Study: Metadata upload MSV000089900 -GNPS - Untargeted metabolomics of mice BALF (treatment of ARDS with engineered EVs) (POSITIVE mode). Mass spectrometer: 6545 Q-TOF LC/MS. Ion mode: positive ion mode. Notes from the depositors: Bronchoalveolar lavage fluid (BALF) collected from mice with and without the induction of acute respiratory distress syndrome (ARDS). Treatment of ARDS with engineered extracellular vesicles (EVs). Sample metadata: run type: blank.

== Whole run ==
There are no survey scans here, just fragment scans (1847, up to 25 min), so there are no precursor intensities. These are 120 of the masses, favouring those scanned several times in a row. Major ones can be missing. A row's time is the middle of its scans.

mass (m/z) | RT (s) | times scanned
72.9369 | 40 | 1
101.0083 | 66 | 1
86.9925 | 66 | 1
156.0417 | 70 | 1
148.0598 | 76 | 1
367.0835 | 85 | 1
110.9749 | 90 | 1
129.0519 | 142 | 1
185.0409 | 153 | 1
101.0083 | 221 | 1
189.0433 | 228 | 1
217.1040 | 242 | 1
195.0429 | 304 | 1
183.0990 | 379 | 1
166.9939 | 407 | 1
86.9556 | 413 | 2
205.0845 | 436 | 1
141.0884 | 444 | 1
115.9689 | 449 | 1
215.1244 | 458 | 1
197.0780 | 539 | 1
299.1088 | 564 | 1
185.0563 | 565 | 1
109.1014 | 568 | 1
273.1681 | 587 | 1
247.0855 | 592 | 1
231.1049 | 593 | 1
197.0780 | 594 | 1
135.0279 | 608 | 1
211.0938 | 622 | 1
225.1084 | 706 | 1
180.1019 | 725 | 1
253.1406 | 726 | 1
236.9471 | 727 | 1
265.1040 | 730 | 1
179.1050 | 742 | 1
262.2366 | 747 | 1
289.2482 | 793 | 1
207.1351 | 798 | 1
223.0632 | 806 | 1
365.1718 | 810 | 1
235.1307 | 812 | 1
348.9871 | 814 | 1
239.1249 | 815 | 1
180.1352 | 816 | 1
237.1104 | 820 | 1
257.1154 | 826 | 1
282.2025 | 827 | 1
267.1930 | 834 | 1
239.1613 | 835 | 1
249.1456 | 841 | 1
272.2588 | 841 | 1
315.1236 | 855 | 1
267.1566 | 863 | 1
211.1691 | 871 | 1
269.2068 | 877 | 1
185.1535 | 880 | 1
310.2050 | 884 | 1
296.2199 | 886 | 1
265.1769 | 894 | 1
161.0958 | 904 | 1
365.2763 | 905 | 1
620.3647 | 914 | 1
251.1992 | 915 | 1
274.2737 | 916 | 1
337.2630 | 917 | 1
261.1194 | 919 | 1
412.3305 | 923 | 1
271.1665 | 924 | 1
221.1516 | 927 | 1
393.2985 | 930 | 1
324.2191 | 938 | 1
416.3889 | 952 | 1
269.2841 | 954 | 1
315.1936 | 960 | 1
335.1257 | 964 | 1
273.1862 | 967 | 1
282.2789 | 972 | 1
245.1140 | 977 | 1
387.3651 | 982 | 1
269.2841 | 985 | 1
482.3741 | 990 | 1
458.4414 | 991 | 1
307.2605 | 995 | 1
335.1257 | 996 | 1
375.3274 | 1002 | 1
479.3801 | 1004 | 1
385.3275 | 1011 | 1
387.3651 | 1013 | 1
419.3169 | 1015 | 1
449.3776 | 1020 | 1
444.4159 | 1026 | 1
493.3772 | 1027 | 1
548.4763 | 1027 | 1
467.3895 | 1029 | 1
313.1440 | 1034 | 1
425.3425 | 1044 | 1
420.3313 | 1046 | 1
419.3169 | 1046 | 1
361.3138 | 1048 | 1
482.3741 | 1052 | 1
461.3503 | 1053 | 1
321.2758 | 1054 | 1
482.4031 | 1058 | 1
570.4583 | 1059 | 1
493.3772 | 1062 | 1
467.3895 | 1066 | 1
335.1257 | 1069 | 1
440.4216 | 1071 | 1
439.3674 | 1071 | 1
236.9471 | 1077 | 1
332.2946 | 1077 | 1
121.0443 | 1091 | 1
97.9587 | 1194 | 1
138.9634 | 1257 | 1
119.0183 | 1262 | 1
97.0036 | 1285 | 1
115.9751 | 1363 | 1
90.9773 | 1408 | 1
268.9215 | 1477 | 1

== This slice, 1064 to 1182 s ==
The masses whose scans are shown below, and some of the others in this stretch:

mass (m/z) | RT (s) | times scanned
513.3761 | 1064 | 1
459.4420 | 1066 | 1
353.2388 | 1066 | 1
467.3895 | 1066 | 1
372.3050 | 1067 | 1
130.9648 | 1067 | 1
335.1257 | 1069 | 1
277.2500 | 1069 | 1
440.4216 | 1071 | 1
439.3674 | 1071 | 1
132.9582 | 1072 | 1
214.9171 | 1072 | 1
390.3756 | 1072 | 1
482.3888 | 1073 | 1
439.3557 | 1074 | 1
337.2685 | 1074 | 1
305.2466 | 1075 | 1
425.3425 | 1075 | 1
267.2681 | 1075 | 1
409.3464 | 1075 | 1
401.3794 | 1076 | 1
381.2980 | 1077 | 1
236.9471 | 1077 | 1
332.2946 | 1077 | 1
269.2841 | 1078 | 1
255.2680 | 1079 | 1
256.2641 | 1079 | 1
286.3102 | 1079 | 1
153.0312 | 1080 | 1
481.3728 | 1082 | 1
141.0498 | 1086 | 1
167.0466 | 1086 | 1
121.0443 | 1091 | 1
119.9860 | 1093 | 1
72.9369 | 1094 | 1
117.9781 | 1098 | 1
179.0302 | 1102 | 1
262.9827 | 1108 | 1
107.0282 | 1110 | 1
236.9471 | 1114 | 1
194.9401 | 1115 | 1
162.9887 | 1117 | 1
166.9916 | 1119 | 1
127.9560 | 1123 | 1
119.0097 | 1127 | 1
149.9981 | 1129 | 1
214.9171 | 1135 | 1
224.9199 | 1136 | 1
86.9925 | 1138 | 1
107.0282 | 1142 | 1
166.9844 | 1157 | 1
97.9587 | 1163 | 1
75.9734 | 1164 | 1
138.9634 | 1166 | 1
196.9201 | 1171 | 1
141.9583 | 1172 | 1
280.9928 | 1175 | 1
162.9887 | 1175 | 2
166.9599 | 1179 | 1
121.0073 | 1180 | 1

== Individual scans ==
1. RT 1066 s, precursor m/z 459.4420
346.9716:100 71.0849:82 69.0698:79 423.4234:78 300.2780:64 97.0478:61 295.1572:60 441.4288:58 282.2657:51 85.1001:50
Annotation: Mass differences fit H2O to 441.4288, 2 H2O to 423.4234. No confident formula. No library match.

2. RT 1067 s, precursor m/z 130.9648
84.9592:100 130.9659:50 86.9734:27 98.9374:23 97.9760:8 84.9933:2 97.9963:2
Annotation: Reads as inorganic or metal-containing ion. This scan alone may not settle the call. Estimated probability 0.66.

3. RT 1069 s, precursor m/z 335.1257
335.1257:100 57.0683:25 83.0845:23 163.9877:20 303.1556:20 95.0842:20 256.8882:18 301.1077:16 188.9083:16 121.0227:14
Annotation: No confident formula. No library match.

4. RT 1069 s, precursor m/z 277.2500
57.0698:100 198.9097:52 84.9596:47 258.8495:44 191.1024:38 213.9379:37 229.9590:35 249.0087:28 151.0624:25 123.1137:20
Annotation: Best ion formula, uncertain: C17H34NaO+. Another ion of the same compound would help confirm this. Much of the strong signal is not assigned to this ion.

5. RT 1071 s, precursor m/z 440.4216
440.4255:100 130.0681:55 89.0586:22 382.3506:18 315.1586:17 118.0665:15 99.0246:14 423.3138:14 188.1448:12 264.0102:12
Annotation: No confident formula. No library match.

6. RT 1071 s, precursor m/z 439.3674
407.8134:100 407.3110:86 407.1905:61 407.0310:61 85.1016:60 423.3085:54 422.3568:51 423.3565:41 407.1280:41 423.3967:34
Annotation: No confident formula. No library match.

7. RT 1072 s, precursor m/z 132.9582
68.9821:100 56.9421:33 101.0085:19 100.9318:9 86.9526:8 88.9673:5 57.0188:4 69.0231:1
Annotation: Reads as inorganic or metal-containing ion. Estimated probability 0.80.

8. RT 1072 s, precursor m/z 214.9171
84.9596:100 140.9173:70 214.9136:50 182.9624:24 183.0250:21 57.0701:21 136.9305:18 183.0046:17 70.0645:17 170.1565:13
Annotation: Reads as inorganic or metal-containing ion. This scan alone may not settle the call. Estimated probability 0.74.

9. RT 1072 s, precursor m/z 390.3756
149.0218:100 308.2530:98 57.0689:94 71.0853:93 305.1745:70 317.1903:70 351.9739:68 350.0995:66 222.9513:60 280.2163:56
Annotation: No confident formula. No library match.

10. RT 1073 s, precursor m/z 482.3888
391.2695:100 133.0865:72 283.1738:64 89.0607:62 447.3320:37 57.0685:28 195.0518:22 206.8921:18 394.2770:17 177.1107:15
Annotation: No confident formula. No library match.

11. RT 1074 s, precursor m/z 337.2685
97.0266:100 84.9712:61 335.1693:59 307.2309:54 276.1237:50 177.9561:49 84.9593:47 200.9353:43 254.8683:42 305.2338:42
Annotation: No confident formula. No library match.

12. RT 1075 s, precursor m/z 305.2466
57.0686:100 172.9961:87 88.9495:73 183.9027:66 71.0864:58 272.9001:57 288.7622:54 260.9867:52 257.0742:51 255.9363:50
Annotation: No confident formula. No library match.

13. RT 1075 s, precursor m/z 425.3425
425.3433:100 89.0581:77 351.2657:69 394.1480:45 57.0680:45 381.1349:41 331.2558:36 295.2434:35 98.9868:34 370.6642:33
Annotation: Best ion formula, uncertain: C29H45O2+.

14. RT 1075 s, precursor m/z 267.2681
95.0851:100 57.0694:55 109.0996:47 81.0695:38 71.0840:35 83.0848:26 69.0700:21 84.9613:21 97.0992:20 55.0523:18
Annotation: The ion is C18H35O+. Estimated probability 1.00.
Annotated peaks: 57.0694: C4H9+ | 69.0700: C5H9+ | 71.0840: C5H11+ | 81.0695: C6H9+ | 83.0848: C6H11+ | 95.0851: C7H11+ | 109.0996: C8H13+

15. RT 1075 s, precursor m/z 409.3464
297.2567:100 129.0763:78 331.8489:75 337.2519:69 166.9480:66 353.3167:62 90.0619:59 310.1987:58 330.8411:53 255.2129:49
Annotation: No confident formula. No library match.

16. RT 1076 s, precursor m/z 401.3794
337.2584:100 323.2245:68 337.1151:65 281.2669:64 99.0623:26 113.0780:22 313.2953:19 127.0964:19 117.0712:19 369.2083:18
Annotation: No confident formula. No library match.

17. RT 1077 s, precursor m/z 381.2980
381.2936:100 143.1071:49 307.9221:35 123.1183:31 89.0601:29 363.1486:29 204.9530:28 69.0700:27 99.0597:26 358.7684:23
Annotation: The ion is C21H42NaO4+. Another ion of the same compound would help confirm this. Much of the strong signal is not assigned to this ion.

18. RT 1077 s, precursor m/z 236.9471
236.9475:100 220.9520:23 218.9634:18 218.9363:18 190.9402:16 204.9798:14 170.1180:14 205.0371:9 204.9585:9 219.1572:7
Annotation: Best ion formula, uncertain: C6H3Cl2N2O4+.

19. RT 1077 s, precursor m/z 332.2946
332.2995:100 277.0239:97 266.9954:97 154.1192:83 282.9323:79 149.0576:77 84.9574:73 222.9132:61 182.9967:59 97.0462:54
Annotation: No confident formula. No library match.

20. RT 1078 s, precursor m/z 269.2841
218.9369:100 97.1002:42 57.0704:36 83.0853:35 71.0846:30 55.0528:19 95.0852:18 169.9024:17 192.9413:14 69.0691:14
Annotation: Best ion formula, uncertain: C18H37O+. Estimated probability 0.86.
Annotated peaks: 55.0528: C4H7+ | 57.0704: C4H9+ | 69.0691: C5H9+ | 71.0846: C5H11+ | 83.0853: C6H11+ | 95.0852: C7H11+ | 97.1002: C7H13+

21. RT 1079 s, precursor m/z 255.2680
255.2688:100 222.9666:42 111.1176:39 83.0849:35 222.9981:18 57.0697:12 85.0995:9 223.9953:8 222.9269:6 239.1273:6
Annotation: Likely formula C17H34O ([M+H]+, ion C17H35O+).

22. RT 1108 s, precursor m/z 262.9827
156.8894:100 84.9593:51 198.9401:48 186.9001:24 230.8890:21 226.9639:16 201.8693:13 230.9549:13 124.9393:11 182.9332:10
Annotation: Mass differences fit CH4O to 230.9549. No confident formula. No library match.

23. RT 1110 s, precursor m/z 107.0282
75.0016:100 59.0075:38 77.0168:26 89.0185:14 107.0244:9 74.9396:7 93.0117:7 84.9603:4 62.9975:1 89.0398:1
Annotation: Mass differences fit H2O to 89.0185, CH2O to 77.0168, CH4O to 75.0016. No confident formula. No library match.

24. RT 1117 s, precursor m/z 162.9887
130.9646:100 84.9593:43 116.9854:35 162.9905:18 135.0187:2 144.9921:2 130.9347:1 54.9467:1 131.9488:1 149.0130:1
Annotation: Reads as inorganic or metal-containing ion. Estimated probability 0.80.

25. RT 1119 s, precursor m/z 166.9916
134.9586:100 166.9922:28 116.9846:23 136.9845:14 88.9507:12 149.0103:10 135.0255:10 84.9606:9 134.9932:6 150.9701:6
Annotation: Reads as inorganic or metal-containing ion. Estimated probability 0.80.

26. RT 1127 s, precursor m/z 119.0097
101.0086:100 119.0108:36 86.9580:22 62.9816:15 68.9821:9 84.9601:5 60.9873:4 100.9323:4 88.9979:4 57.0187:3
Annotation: Reads as inorganic or metal-containing ion. This scan alone may not settle the call. Estimated probability 0.77.

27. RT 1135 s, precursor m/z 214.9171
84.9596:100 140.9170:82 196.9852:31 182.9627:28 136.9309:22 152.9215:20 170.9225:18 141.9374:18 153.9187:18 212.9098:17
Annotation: Reads as inorganic or metal-containing ion. This scan alone may not settle the call. Estimated probability 0.76.

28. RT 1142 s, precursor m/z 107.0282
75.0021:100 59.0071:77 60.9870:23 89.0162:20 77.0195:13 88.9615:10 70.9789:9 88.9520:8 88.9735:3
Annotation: Mass differences fit H2O to 89.0162, CH4O to 75.0021, C2H6O to 60.9870. No confident formula. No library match.

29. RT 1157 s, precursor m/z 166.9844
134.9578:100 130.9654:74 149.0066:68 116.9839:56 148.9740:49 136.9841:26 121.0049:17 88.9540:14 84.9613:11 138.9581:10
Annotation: Mass differences fit H2O to 148.9740, CH4O to 134.9578. No confident formula. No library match.

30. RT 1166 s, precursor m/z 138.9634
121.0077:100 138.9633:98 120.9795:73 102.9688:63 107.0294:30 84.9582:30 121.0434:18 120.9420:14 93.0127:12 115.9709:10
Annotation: Reads as inorganic or metal-containing ion. Estimated probability 0.80.

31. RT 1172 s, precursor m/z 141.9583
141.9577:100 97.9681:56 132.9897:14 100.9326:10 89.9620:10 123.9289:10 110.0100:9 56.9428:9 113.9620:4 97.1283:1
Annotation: Reads as inorganic or metal-containing ion. Estimated probability 0.80.

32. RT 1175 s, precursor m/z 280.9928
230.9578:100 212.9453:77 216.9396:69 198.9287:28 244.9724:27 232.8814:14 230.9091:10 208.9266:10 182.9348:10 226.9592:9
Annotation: Reads as inorganic or metal-containing ion. Estimated probability 0.80.

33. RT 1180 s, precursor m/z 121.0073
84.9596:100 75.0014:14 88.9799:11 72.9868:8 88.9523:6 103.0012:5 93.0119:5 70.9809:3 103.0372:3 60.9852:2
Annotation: Reads as inorganic or metal-containing ion. Estimated probability 0.80.

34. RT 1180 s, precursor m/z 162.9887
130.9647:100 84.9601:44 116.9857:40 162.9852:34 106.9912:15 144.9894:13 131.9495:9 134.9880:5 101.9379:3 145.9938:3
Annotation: Reads as inorganic or metal-containing ion. Estimated probability 0.80.

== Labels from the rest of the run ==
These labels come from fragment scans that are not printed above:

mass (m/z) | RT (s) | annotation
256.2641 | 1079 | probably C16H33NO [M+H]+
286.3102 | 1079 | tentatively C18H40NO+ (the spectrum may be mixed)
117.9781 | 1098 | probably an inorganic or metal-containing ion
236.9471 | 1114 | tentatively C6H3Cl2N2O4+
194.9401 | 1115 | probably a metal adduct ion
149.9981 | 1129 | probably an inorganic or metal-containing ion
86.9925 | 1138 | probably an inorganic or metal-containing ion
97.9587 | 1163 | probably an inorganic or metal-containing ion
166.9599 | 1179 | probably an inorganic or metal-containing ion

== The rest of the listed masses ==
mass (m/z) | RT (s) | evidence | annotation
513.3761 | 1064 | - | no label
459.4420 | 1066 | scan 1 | no label
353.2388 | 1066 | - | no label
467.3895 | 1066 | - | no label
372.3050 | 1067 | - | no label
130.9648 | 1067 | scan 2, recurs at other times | probably an inorganic or metal-containing ion (perhaps background, or a peak's tail)
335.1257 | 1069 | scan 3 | no label
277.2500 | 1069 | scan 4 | tentatively C17H34NaO+ (the spectrum may be mixed)
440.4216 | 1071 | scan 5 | no label
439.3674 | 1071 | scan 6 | no label
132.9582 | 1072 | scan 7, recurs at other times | probably an inorganic or metal-containing ion (perhaps background, or a peak's tail)
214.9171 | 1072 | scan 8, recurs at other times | probably an inorganic or metal-containing ion (perhaps background, or a peak's tail)
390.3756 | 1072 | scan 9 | no label
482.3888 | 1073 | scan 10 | no label
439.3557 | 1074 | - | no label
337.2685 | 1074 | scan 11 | no label
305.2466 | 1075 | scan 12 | no label
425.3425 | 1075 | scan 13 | tentatively C29H45O2+
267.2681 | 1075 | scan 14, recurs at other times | C18H35O+ (perhaps background, or a peak's tail)
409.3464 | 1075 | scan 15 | no label
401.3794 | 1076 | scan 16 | no label
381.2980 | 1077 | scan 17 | probably C21H42NaO4+ (the spectrum may be mixed)
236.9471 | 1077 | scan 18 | tentatively C6H3Cl2N2O4+
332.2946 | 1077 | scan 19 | no label
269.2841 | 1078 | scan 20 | tentatively C18H37O+
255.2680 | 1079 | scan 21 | probably C17H34O [M+H]+
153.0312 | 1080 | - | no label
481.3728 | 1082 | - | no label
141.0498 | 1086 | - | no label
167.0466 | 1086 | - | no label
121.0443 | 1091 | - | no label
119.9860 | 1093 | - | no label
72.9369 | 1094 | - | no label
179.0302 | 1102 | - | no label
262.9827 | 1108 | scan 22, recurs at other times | no label (perhaps background, or a peak's tail)
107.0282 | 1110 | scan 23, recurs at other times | no label (perhaps background, or a peak's tail)
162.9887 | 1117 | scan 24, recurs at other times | probably an inorganic or metal-containing ion (perhaps background, or a peak's tail)
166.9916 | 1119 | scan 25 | probably an inorganic or metal-containing ion
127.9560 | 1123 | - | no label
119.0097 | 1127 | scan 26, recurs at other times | probably an inorganic or metal-containing ion (perhaps background, or a peak's tail)
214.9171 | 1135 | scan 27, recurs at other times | probably an inorganic or metal-containing ion (perhaps background, or a peak's tail)
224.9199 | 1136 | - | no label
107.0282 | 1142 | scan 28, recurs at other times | no label (perhaps background, or a peak's tail)
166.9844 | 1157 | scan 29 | no label
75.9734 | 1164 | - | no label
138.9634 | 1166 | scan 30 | probably an inorganic or metal-containing ion
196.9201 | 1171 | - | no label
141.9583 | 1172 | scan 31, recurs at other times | probably an inorganic or metal-containing ion (perhaps background, or a peak's tail)
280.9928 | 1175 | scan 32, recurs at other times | probably an inorganic or metal-containing ion (perhaps background, or a peak's tail)
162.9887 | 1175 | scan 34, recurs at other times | probably an inorganic or metal-containing ion (perhaps background, or a peak's tail)
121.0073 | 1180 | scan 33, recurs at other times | probably an inorganic or metal-containing ion (perhaps background, or a peak's tail)